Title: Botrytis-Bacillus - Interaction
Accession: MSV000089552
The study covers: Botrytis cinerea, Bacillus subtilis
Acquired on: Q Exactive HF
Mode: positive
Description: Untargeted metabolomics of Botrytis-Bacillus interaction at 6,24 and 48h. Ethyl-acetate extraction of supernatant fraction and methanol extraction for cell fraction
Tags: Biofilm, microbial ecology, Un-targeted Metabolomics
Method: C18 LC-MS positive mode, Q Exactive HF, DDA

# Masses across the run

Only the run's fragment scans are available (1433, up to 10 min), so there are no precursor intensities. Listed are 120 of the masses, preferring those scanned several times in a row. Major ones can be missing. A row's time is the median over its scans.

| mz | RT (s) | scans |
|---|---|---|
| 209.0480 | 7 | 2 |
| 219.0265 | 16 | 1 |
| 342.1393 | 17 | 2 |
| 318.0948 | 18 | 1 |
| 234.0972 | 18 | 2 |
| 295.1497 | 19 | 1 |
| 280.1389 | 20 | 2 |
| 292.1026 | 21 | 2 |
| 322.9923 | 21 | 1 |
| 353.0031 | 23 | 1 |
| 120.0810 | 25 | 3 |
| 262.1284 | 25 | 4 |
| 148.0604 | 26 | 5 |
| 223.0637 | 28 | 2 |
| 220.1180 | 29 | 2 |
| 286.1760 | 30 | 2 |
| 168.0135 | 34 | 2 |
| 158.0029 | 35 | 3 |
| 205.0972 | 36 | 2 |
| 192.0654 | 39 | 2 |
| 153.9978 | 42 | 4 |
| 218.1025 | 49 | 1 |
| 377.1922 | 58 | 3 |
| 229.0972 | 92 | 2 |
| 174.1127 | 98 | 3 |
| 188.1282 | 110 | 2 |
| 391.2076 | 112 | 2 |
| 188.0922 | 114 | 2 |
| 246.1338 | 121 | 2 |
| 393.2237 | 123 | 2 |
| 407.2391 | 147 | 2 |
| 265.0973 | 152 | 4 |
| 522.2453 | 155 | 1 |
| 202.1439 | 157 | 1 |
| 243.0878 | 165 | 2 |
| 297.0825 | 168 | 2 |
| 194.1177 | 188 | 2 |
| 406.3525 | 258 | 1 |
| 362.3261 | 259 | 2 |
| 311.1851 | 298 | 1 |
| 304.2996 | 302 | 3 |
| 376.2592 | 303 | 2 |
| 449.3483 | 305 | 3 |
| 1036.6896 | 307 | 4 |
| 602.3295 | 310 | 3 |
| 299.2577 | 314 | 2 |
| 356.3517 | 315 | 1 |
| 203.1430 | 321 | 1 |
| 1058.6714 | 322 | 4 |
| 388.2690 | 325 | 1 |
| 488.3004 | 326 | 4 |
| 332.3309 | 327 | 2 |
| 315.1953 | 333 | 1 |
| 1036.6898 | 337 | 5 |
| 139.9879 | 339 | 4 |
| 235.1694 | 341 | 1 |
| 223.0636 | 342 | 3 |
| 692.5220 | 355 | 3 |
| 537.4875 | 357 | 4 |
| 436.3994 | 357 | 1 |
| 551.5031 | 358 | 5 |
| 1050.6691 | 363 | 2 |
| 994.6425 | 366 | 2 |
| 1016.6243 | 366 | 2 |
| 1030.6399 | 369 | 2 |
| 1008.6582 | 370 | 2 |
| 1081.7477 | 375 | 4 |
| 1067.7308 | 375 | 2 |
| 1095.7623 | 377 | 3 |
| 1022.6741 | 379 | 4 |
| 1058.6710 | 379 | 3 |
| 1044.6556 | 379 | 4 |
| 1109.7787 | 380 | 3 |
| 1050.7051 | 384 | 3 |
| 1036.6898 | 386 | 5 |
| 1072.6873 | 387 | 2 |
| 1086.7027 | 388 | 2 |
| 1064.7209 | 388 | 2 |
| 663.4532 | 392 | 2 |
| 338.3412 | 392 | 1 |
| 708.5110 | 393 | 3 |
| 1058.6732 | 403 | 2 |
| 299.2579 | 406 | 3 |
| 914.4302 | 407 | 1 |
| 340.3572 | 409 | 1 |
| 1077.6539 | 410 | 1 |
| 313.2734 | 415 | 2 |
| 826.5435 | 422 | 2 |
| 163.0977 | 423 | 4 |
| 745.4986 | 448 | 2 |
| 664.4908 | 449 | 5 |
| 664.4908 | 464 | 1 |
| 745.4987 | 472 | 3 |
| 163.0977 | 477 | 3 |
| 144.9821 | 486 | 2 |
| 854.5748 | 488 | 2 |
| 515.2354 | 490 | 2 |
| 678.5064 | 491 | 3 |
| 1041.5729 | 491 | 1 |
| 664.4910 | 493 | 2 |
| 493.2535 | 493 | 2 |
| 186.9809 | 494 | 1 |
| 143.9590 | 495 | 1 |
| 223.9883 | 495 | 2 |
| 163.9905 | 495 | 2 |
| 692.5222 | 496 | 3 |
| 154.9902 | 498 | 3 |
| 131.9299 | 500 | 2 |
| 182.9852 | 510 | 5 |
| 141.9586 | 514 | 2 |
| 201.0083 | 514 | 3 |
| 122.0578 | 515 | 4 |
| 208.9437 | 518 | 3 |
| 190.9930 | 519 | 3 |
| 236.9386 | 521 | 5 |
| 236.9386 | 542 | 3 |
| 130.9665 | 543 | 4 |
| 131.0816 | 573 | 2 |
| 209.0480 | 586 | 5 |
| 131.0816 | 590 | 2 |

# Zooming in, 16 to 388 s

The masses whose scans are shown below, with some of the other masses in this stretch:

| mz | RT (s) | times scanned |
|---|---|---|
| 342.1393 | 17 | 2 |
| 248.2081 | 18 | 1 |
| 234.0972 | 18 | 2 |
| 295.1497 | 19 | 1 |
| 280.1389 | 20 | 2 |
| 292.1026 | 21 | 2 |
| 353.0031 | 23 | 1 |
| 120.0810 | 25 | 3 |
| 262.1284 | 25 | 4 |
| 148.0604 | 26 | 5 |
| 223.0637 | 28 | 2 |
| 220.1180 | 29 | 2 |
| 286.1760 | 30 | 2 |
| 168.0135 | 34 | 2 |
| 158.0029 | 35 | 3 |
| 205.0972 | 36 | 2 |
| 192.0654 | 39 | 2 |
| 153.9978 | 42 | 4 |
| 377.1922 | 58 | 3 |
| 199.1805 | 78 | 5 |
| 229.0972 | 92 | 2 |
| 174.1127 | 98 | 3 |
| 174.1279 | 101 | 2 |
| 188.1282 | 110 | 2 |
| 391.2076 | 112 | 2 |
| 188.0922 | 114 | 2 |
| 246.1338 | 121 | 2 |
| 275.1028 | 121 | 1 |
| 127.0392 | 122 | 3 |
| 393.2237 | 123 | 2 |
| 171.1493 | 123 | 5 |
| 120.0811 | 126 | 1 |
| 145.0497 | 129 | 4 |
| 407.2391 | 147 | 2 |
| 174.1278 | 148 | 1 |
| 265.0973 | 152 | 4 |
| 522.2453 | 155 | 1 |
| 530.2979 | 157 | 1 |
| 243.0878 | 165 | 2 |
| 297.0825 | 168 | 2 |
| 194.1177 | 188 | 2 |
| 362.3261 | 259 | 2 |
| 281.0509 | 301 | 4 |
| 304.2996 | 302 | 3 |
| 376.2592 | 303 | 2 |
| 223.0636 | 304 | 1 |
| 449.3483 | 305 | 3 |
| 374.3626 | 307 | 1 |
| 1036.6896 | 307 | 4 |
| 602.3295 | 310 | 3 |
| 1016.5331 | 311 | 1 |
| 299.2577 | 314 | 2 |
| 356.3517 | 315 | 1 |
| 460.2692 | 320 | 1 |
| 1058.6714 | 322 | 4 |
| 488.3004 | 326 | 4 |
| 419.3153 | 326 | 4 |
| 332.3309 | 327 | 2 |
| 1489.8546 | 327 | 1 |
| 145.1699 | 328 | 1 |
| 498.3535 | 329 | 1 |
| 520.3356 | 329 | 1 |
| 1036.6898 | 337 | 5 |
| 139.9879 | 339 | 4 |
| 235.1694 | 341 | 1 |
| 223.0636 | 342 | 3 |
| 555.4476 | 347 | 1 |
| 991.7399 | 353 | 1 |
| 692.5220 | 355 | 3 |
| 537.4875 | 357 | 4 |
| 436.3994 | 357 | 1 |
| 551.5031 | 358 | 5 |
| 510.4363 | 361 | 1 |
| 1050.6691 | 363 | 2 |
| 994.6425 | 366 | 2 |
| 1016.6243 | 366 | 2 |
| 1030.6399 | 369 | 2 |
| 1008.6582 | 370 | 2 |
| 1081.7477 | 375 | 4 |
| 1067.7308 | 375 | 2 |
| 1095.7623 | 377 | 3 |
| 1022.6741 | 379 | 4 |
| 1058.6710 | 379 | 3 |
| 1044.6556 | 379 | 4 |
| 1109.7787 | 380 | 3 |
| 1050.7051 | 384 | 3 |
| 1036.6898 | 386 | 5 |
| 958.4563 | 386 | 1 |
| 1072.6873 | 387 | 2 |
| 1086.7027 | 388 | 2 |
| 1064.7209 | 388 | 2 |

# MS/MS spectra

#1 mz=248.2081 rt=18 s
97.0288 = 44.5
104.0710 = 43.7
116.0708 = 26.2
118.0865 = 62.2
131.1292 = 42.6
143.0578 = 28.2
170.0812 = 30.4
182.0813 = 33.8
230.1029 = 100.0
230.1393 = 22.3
Low-mass fragments fit 131.1292 C5H15N4+.

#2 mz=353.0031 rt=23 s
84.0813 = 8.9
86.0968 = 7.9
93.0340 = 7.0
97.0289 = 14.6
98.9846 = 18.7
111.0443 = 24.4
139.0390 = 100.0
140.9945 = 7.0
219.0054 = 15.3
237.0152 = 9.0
Ion formula C7H15O12P2+; adduct and structure open. Confidence 1.00. Class: Organooxygen compounds.
Peak assignments: m/z 93.0340 C6H5O+; m/z 97.0289 C5H5O2+; m/z 98.9846 H4O4P+; m/z 111.0443 C6H7O2+; m/z 139.0390 C7H7O3+; m/z 140.9945 C2H6O5P+

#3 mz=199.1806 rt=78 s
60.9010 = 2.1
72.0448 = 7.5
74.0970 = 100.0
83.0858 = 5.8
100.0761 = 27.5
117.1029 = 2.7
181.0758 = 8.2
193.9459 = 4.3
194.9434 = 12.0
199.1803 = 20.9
Likely formula C11H22N2O ([M+H]+, ion C11H23N2O+). Confidence 0.94. Class: Organic carbonic acids and derivatives.
Peak assignments: m/z 72.0448 C3H6NO+; m/z 74.0970 C4H12N+; m/z 83.0858 C6H11+; m/z 100.0761 C5H10NO+ (C6H13N lost); m/z 199.1803 precursor
Possible structures for C11H22N2O [M+H]+ (probability): 0.27 3-cyclohexyl-1,1-diethylurea, CCN(CC)C(=O)NC1CCCCC1; 0.73 not listed

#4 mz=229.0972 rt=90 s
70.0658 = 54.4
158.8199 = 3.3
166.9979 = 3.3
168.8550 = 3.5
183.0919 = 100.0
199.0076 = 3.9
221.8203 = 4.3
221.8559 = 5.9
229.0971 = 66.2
Ion formula C13H13N2O2+; adduct and structure open. Confidence 0.98.
Peak assignments: m/z 70.0658 C4H8N+; m/z 183.0919 C12H11N2+ (CH2O2 lost); m/z 229.0971 precursor

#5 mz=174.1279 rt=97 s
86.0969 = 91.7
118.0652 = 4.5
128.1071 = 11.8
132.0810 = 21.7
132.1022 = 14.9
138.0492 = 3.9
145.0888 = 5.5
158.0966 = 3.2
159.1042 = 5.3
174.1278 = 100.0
Ion formula C12H16N+; adduct and structure open. Confidence 1.00.
Peak assignments: m/z 86.0969 C5H12N+ (C7H4 lost); m/z 118.0652 C8H8N+ (C4H8 lost); m/z 132.0810 C9H10N+ (C3H6 lost); m/z 174.1278 precursor
Possible structures for C12H15N [M+H]+ (probability): 0.35 2,2,4-Trimethyl-1,2-dihydroquinoline, CC1=CC(C)(C)Nc2ccccc21; 0.65 not listed

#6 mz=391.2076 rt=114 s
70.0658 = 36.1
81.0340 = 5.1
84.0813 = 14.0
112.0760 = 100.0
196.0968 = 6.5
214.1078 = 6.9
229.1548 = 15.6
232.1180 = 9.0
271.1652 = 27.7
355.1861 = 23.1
Likely formula C17H30N2O8 ([M+H]+, ion C17H31N2O8+). Confidence 0.94. Class: Carboxylic acids and derivatives.
Peak assignments: m/z 70.0658 C4H8N+; m/z 81.0340 C5H5O+; m/z 84.0813 C5H10N+; m/z 112.0760 C6H10NO+; m/z 196.0968 C10H14NO3+; m/z 214.1078 C10H16NO4+; m/z 229.1548 C11H21N2O3+; m/z 232.1180 C10H18NO5+; m/z 271.1652 C13H23N2O4+; m/z 355.1861 C17H27N2O6+ (2 H2O lost)

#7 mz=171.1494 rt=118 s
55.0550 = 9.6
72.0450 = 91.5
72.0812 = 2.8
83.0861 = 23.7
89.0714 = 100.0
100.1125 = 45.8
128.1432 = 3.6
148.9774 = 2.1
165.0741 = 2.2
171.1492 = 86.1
Likely formula C9H18N2O ([M+H]+, ion C9H19N2O+). Confidence 0.92.
Peak assignments: m/z 55.0550 C4H7+; m/z 72.0450 C3H6NO+ (C6H13N lost); m/z 83.0861 C6H11+ (C3H8N2O lost); m/z 89.0714 C3H9N2O+ (C6H10 lost); m/z 100.1125 C6H14N+ (C3H5NO lost); m/z 171.1492 precursor

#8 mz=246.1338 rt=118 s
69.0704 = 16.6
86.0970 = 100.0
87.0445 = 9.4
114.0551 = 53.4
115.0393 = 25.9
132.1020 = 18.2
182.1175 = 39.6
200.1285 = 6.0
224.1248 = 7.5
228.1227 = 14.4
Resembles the [M+H]+ spectrum of 2-(3-carboxypropanoylamino)-3-methylpentanoic acid (CCC(C)C(NC(=O)CCC(=O)O)C(=O)O, m/z 232.1179); the precursor differs by +CH2. (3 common, 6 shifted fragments) Ion C11H20NO5+, neutral C11H19NO5. Reads as one more CH2 (methylated form or homolog).
Peak assignments: m/z 69.0704 C5H9+; m/z 86.0970 C5H12N+; m/z 87.0445 C4H7O2+; m/z 114.0551 C5H8NO2+; m/z 115.0393 C5H7O3+; m/z 132.1020 C6H14NO2+; m/z 182.1175 C10H16NO2+ (CH2O2 + H2O lost); m/z 200.1285 C10H18NO3+ (CH2O2 lost); m/z 228.1227 C11H18NO4+ (H2O lost)

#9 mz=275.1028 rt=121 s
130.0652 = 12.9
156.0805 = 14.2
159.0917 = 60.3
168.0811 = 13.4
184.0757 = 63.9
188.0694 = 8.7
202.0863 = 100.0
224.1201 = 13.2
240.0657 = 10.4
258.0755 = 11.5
C14H15N2O4+ fits the precursor's mass; [M+H]+ of C14H14N2O4. Structure not assigned.
Peak assignments: m/z 130.0652 C9H8N+; m/z 156.0805 C11H10N+; m/z 159.0917 C10H11N2+; m/z 168.0811 C12H10N+; m/z 184.0757 C12H10NO+ (C2H5NO3 lost); m/z 202.0863 C12H12NO2+ (C2H3NO2 lost); m/z 240.0657 C14H10NO3+ (H2O + NH3 lost); m/z 258.0755 C14H12NO4+ (NH3 lost)

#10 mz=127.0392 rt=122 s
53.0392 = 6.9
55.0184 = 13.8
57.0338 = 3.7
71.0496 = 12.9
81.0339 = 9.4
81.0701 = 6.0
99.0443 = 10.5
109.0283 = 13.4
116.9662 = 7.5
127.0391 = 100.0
Ion formula C6H7O3+; adduct and structure open. Confidence 1.00. Class: Pyrans.
Peak assignments: m/z 53.0392 C4H5+ (C2H2O3 lost); m/z 55.0184 C3H3O+ (C3H4O2 lost); m/z 57.0338 C3H5O+ (C3H2O2 lost); m/z 71.0496 C4H7O+ (C2O2 lost); m/z 81.0339 C5H5O+ (CH2O2 lost); m/z 99.0443 C5H7O2+ (CO lost); m/z 109.0283 C6H5O2+ (H2O lost); m/z 127.0391 precursor

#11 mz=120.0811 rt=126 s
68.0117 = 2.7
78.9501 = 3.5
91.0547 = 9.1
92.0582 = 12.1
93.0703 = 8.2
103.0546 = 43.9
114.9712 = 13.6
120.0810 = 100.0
Ion formula C8H10N+; adduct and structure open. Confidence 1.00.
Peak assignments: m/z 91.0547 C7H7+ (CH3N lost); m/z 93.0703 C7H9+ (HCN lost); m/z 103.0546 C8H7+ (NH3 lost); m/z 120.0810 precursor

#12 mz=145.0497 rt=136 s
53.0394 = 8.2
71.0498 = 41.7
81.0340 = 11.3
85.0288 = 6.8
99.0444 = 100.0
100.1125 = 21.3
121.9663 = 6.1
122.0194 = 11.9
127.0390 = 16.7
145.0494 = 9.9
Ion formula C6H9O4+; adduct and structure open. Possibly formed in the source. Confidence 1.00.
Peak assignments: m/z 53.0394 C4H5+ (C2H4O4 lost); m/z 71.0498 C4H7O+ (C2H2O3 lost); m/z 81.0340 C5H5O+ (CH2O2 + H2O lost); m/z 85.0288 C4H5O2+ (C2H4O2 lost); m/z 99.0444 C5H7O2+ (CH2O2 lost); m/z 127.0390 C6H7O3+ (H2O lost); m/z 145.0494 precursor

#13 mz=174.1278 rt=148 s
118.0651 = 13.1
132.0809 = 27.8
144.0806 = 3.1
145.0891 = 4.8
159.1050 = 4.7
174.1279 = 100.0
Putatively 2,2,4-Trimethyl-1,2-dihydroquinoline (C12H15N, [M+H]+): CC1=CC(C)(C)Nc2ccccc21. Class: Organoheterocyclic compounds / Quinolines and derivatives.
Peak assignments: m/z 118.0651 C8H8N+ (C4H8 lost); m/z 132.0809 C9H10N+ (C3H6 lost); m/z 144.0806 C10H10N+ (C2H6 lost); m/z 145.0891 C10H11N+•; m/z 159.1050 C11H13N+•; m/z 174.1279 precursor

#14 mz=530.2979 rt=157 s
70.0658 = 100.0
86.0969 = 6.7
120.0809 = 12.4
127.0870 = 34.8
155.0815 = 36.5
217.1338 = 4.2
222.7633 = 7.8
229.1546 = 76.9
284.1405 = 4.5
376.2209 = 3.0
Likely formula C27H39N5O6 ([M+H]+, ion C27H40N5O6+). Confidence 0.97. Class: Polypeptides.
Peak assignments: m/z 70.0658 C4H8N+; m/z 86.0969 C5H12N+; m/z 120.0809 C8H10N+; m/z 127.0870 C6H11N2O+; m/z 155.0815 C7H11N2O2+; m/z 217.1338 C13H17N2O+; m/z 229.1546 C11H21N2O3+; m/z 284.1405 C16H18N3O2+
Possible structures for C27H39N5O6 [M+H]+ (probability): 0.49 CCC(C)C(NC(=O)C1CCCN1C(=O)C(Cc1ccccc1)NC(=O)C1CCCN1C(=O)CN)C(=O)O; 0.21 CC(C)CC(NC(=O)C1CCCN1C(=O)C(Cc1ccccc1)NC(=O)C1CCCN1C(=O)CN)C(=O)O; 0.30 not listed

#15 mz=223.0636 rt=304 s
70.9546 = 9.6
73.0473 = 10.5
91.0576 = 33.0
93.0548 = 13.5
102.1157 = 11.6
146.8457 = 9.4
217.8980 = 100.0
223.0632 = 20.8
Reads as metal adduct ion. This scan alone may not settle the call. Confidence 0.82.

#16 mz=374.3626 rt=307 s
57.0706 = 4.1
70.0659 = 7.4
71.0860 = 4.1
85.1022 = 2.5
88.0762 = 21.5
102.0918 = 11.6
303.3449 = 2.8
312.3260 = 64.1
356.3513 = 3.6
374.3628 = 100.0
[M+H]+ of C22H47NO3; a weak lead is 2-[hexadecyl-[2-(2-hydroxyethoxy)ethyl]amino]ethanol, CCCCCCCCCCCCCCCCN(CCO)CCOCCO or something close to it. Confidence 0.61.
Peak assignments: m/z 57.0706 C4H9+; m/z 70.0659 C4H8N+; m/z 71.0860 C5H11+; m/z 88.0762 C4H10NO+; m/z 102.0918 C5H12NO+; m/z 312.3260 C20H42NO+ (C2H6O2 lost); m/z 374.3628 precursor

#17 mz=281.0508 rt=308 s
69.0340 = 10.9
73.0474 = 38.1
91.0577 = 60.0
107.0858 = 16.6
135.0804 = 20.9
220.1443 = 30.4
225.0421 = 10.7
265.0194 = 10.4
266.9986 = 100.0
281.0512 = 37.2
Reads as siloxane background ion. Confidence 0.95.

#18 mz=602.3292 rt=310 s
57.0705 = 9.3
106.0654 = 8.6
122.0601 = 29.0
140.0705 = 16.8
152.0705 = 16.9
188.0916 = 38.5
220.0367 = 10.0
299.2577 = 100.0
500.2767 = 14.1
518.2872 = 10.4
Low-mass fragments fit 152.0705 C8H10NO2+, 140.0705 C7H10NO2+, 122.0601 C7H8NO+, 106.0654 C7H8N+, 57.0705 C4H9+. Tentative formulas, best first: C26H53NO12P+, score 0.32; C31H49NNaO9+, score 0.08.

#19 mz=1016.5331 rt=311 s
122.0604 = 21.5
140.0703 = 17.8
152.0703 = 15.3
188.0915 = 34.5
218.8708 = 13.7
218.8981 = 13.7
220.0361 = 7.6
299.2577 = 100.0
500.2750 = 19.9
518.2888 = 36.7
Low-mass fragments fit 122.0604 C7H8NO+.

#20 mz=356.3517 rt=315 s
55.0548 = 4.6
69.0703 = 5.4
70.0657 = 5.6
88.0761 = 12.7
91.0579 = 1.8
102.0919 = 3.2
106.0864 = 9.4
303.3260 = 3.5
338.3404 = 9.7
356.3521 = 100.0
[M+H]+ of C22H45NO2; probably n-oleyldiethanolamine, CCCCCCCCC=CCCCCCCCCN(CCO)CCO or a near isomer. Confidence 0.71.
Peak assignments: m/z 55.0548 C4H7+; m/z 69.0703 C5H9+; m/z 70.0657 C4H8N+; m/z 88.0761 C4H10NO+; m/z 102.0919 C5H12NO+; m/z 106.0864 C4H12NO2+; m/z 356.3521 precursor

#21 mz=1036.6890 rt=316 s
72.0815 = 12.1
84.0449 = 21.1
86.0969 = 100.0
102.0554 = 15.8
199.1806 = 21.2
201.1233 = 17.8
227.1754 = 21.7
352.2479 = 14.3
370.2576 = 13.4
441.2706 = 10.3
Likely formula C53H93N7O13 ([M+H]+, ion C53H94N7O13+). Confidence 1.00. Class: Peptidomimetics.
Peak assignments: m/z 72.0815 C4H10N+; m/z 84.0449 C4H6NO+; m/z 86.0969 C5H12N+; m/z 102.0554 C4H8NO2+; m/z 199.1806 C11H23N2O+; m/z 201.1233 C9H17N2O3+; m/z 227.1754 C12H23N2O2+; m/z 352.2479 C20H34NO4+; m/z 370.2576 C16H32N7O3+

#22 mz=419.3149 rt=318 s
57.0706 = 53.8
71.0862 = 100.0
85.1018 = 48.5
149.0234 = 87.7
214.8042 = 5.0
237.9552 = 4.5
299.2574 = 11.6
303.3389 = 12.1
Likely formula C26H42O4 ([M+H]+, ion C26H43O4+). Confidence 0.97. Class: Benzene and substituted derivatives.
Peak assignments: m/z 57.0706 C4H9+; m/z 71.0862 C5H11+; m/z 85.1018 C6H13+; m/z 149.0234 C8H5O3+; m/z 299.2574 C18H35O3+

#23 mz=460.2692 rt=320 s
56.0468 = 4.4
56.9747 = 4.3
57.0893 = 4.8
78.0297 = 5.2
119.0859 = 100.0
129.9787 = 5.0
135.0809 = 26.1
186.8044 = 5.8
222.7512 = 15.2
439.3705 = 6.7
Ion formula C26H38NO6+; adduct and structure open. This scan alone may not settle the call. Confidence 0.92.
Peak assignments: m/z 119.0859 C9H11+; m/z 135.0809 C9H11O+
Possible structures for C26H34O6 [M+NH4]+ (probability): 0.10 CC(C)(CCCOc1ccc(OCCCC(C)(C)C(=O)O)c(-c2ccccc2)c1)C(=O)O; 0.90 not listed

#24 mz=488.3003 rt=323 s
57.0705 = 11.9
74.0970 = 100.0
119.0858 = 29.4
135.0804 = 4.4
Tentative composition C28H42NO6+. This scan alone may not settle the call. Confidence 0.68.
Peak assignments: m/z 57.0705 C4H9+; m/z 74.0970 C4H12N+; m/z 119.0858 C9H11+; m/z 135.0804 C9H11O+

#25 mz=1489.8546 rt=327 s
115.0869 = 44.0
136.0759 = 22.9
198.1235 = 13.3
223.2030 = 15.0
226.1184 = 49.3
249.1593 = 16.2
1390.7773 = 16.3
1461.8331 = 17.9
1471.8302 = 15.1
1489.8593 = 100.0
[M+H]+ of C75H116N12O19; a weak lead is SNA-60-367-23, CCC(C)C1NC(=O)C(Cc2ccc(O)cc2)NC(=O)C(CCC(N)=O)NC(=O)C2CCCN2C(=O)C(C(C)C)NC(=O)C(CCC(=O)O)NC(=O)C(C(C)O)NC(=O)C(NC(=O)C(CCCN)NC(=O)C(CCC(=O)O)NC(=O)CCCCCCCCCCCCCC(C)C)Cc2ccc(cc2)OC1=O or something close to it. This scan alone may not settle the call. Confidence 0.51.
Peak assignments: m/z 115.0869 C5H11N2O+; m/z 136.0759 C8H10NO+; m/z 198.1235 C9H16N3O2+; m/z 226.1184 C10H16N3O3+; m/z 249.1593 C14H21N2O2+; m/z 1390.7773 C71H108N9O19+ (C4H9N3 lost); m/z 1461.8331 C74H115N11O19+•; m/z 1489.8593 precursor
Possible structures for C75H116N12O19 [M+H]+ (probability): 0.15 SNA-60-367-23, CCC(C)C1NC(=O)C(Cc2ccc(O)cc2)NC(=O)C(CCC(N)=O)NC(=O)C2CCCN2C(=O)C(C(C)C)NC(=O)C(CCC(=O)O)NC(=O)C(C(C)O)NC(=O)C(NC(=O)C(CCCN)NC(=O)C(CCC(=O)O)NC(=O)CCCCCCCCCCCCCC(C)C)Cc2ccc(cc2)OC1=O; 0.09 SNA-60-367-21, CCC(C)CCCCCCCCCCCCC(=O)NC(CCC(=O)O)C(=O)NC(CCCN)C(=O)NC1Cc2ccc(cc2)OC(=O)C(C(C)CC)NC(=O)C(Cc2ccc(O)cc2)NC(=O)C(CCC(N)=O)NC(=O)C2CCCN2C(=O)C(C(C)C)NC(=O)C(CCC(=O)O)NC(=O)C(C(C)O)NC1=O; 0.76 not listed

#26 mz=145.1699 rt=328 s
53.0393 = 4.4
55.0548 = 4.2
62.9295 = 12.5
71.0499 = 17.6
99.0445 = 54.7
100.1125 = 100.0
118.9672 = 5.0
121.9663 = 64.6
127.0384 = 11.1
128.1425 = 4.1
Likely formula C8H20N2 ([M+H]+, ion C8H21N2+). Much of the strong signal is not assigned to this ion.

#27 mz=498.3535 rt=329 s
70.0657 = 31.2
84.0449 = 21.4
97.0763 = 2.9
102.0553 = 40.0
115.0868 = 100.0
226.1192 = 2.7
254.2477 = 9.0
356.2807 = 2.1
Tentative composition C26H48N3O6+. Confidence 0.82.
Peak assignments: m/z 70.0657 C4H8N+; m/z 84.0449 C4H6NO+; m/z 102.0553 C4H8NO2+; m/z 115.0868 C5H11N2O+; m/z 254.2477 C16H32NO+

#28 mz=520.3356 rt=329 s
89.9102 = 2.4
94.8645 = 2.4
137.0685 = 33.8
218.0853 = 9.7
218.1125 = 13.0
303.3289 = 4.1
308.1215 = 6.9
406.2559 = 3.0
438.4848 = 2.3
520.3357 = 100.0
Likely formula C26H47N3O6 ([M+Na]+, ion C26H47N3NaO6+). This scan alone may not settle the call. Confidence 0.70.
Peak assignments: m/z 137.0685 C5H10N2NaO+; m/z 308.1215 C12H19N3NaO5+; m/z 406.2559 C21H37NNaO5+; m/z 520.3357 precursor

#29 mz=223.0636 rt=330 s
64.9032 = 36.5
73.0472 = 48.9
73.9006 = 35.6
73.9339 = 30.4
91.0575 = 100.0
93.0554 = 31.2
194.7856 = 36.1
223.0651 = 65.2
Reads as metal adduct ion. This scan alone may not settle the call. Confidence 0.82.

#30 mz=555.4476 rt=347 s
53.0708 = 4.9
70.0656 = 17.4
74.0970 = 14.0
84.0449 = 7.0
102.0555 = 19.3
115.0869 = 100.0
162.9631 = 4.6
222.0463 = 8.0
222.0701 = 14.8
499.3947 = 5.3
Low-mass fragments fit 115.0869 C5H11N2O+, 102.0555 C4H8NO2+, 84.0449 C4H6NO+, 74.0970 C4H12N+, 70.0656 C4H8N+. Commonly read as 70.0656 (proline immonium), though other structures fit.

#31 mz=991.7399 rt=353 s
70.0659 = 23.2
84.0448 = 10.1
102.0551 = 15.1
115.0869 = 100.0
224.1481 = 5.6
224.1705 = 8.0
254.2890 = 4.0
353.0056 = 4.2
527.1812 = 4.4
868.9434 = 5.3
Low-mass fragments fit 115.0869 C5H11N2O+, 102.0551 C4H8NO2+, 84.0448 C4H6NO+.

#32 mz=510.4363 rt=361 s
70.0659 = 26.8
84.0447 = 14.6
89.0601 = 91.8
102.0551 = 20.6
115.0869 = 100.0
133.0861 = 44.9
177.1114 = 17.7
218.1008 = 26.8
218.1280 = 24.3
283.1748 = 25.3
Ion formula C27H60NO7+; adduct and structure open. Confidence 0.98. Class: Organooxygen compounds. This scan alone may not settle the call.
Peak assignments: m/z 283.1748 C12H27O7+

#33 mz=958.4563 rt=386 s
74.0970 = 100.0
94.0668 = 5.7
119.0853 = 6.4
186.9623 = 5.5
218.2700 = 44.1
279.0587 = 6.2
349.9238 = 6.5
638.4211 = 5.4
Low-mass fragments fit 119.0853 C9H11+, 74.0970 C4H12N+.

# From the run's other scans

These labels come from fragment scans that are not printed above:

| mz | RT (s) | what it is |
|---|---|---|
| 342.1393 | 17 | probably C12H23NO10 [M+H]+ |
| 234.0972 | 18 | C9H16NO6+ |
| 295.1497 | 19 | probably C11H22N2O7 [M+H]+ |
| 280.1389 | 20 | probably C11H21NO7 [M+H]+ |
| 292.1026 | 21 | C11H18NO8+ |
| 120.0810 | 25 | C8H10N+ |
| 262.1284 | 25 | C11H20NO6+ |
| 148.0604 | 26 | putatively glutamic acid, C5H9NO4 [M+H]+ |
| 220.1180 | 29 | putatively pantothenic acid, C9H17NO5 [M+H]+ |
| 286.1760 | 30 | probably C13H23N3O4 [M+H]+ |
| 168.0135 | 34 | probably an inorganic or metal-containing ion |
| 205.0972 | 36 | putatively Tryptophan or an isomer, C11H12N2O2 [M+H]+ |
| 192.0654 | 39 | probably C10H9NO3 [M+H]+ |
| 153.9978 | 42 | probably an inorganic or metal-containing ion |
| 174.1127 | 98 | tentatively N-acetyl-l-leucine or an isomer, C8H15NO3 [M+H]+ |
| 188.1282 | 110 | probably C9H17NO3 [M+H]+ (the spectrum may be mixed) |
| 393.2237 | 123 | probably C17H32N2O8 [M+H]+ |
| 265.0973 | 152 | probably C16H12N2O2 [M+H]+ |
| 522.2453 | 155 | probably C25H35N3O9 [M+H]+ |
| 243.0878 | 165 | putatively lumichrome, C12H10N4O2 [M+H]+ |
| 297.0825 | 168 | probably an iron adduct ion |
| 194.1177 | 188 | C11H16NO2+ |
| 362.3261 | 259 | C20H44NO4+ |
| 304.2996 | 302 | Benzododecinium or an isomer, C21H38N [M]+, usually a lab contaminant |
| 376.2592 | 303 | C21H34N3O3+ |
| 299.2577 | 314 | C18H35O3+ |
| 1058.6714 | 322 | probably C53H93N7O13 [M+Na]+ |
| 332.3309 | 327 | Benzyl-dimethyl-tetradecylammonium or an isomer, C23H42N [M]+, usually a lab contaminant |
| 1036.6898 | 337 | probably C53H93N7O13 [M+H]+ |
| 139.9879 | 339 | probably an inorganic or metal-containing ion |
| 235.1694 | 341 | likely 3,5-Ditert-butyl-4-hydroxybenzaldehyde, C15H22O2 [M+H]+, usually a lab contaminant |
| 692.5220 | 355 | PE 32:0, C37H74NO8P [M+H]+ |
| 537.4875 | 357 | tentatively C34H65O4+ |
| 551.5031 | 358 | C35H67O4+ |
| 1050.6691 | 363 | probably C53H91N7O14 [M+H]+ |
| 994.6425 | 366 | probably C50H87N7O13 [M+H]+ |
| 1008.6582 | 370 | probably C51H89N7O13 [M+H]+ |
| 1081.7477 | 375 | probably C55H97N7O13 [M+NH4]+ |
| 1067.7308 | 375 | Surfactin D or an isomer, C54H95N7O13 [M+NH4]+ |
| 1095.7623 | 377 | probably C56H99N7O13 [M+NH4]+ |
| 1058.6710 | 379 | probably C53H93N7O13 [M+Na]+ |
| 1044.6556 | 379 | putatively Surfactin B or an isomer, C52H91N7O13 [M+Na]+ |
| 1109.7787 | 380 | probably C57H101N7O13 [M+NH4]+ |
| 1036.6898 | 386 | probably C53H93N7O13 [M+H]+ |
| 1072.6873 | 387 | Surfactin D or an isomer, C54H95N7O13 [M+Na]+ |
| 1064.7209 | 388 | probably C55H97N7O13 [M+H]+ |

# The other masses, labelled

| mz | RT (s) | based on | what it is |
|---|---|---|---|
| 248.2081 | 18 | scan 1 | unknown |
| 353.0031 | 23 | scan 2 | C7H15O12P2+ |
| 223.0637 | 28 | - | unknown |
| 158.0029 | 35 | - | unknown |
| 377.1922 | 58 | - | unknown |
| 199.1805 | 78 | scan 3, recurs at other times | probably C11H22N2O [M+H]+ (perhaps background, or a peak's tail) |
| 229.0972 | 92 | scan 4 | C13H13N2O2+ |
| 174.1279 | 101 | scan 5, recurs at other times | C12H16N+ (perhaps background, or a peak's tail) |
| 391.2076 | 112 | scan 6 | probably C17H30N2O8 [M+H]+ |
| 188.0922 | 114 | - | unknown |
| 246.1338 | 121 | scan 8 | probably C11H19NO5 [M+H]+ |
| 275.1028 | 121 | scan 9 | probably C14H14N2O4 [M+H]+ |
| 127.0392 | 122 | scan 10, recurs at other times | C6H7O3+ (perhaps background, or a peak's tail) |
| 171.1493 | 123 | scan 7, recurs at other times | probably C9H18N2O [M+H]+ (perhaps background, or a peak's tail) |
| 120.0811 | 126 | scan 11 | C8H10N+ |
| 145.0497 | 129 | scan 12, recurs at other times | C6H9O4+ (perhaps background, or a peak's tail) |
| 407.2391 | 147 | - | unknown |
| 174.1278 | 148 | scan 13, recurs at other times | putatively 2,2,4-Trimethyl-1,2-dihydroquinoline, C12H15N [M+H]+, usually a lab contaminant (perhaps background, or a peak's tail) |
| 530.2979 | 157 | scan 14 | probably C27H39N5O6 [M+H]+ |
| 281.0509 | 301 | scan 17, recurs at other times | probably a siloxane background ion (perhaps background, or a peak's tail) |
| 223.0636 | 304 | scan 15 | probably a metal adduct ion |
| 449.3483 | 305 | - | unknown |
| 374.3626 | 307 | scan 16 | tentatively 2-[hexadecyl-[2-(2-hydroxyethoxy)ethyl]amino]ethanol or an isomer, C22H47NO3 [M+H]+, usually a lab contaminant |
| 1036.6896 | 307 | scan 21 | probably C53H93N7O13 [M+H]+ |
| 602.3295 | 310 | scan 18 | unknown |
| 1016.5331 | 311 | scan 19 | unknown |
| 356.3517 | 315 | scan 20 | likely n-oleyldiethanolamine or an isomer, C22H45NO2 [M+H]+, usually a lab contaminant |
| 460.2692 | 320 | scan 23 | probably C26H38NO6+ |
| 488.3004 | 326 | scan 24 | tentatively C28H42NO6+ |
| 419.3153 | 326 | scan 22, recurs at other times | probably C26H42O4 [M+H]+ (perhaps background, or a peak's tail) |
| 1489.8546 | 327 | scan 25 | tentatively SNA-60-367-23 or an isomer, C75H116N12O19 [M+H]+ |
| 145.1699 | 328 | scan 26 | probably C8H20N2 [M+H]+ (the spectrum may be mixed) |
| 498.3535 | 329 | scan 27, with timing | probably [M+H]+ of the molecule that gives 520.3356 (C26H47N3O6) |
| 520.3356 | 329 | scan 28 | probably C26H47N3O6 [M+Na]+ |
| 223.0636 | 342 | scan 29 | probably a metal adduct ion |
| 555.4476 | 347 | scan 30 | unknown |
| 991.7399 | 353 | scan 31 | unknown |
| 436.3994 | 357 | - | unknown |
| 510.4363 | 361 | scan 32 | probably C27H60NO7+ |
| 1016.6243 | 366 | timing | probably [M+Na]+ of the molecule that gives 994.6425 (C50H87N7O13) |
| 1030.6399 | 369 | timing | probably [M+Na]+ of the molecule that gives 1008.6582 (C51H89N7O13) |
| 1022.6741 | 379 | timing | probably [M+H]+ of the molecule that gives 1044.6556 (putatively Surfactin B or an isomer) |
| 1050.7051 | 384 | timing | probably [M+H]+ of the molecule that gives 1072.6873 (Surfactin D or an isomer) |
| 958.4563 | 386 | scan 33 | unknown |
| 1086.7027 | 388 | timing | probably [M+Na]+ of the molecule that gives 1064.7209 (C55H97N7O13) |

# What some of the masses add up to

- At 329 s, 2 masses probably come from one molecule, C26H47N3O6: 520.3356 [M+Na]+ and 498.3535 [M+H]+.
- At 366 s, 2 masses probably come from one molecule, C50H87N7O13: 994.6425 [M+H]+ and 1016.6243 [M+Na]+.
- At 370 s, 2 masses probably come from one molecule, C51H89N7O13: 1008.6582 [M+H]+ and 1030.6399 [M+Na]+.
- At 379 s, 2 masses probably come from one molecule, putatively Surfactin B or an isomer (C52H91N7O13): 1044.6556 [M+Na]+ and 1022.6741 [M+H]+.
- At 387 s, 2 masses probably come from one molecule, Surfactin D or an isomer (C54H95N7O13): 1072.6873 [M+Na]+ and 1050.7051 [M+H]+.
- At 388 s, 2 masses probably come from one molecule, C55H97N7O13: 1064.7209 [M+H]+ and 1086.7027 [M+Na]+.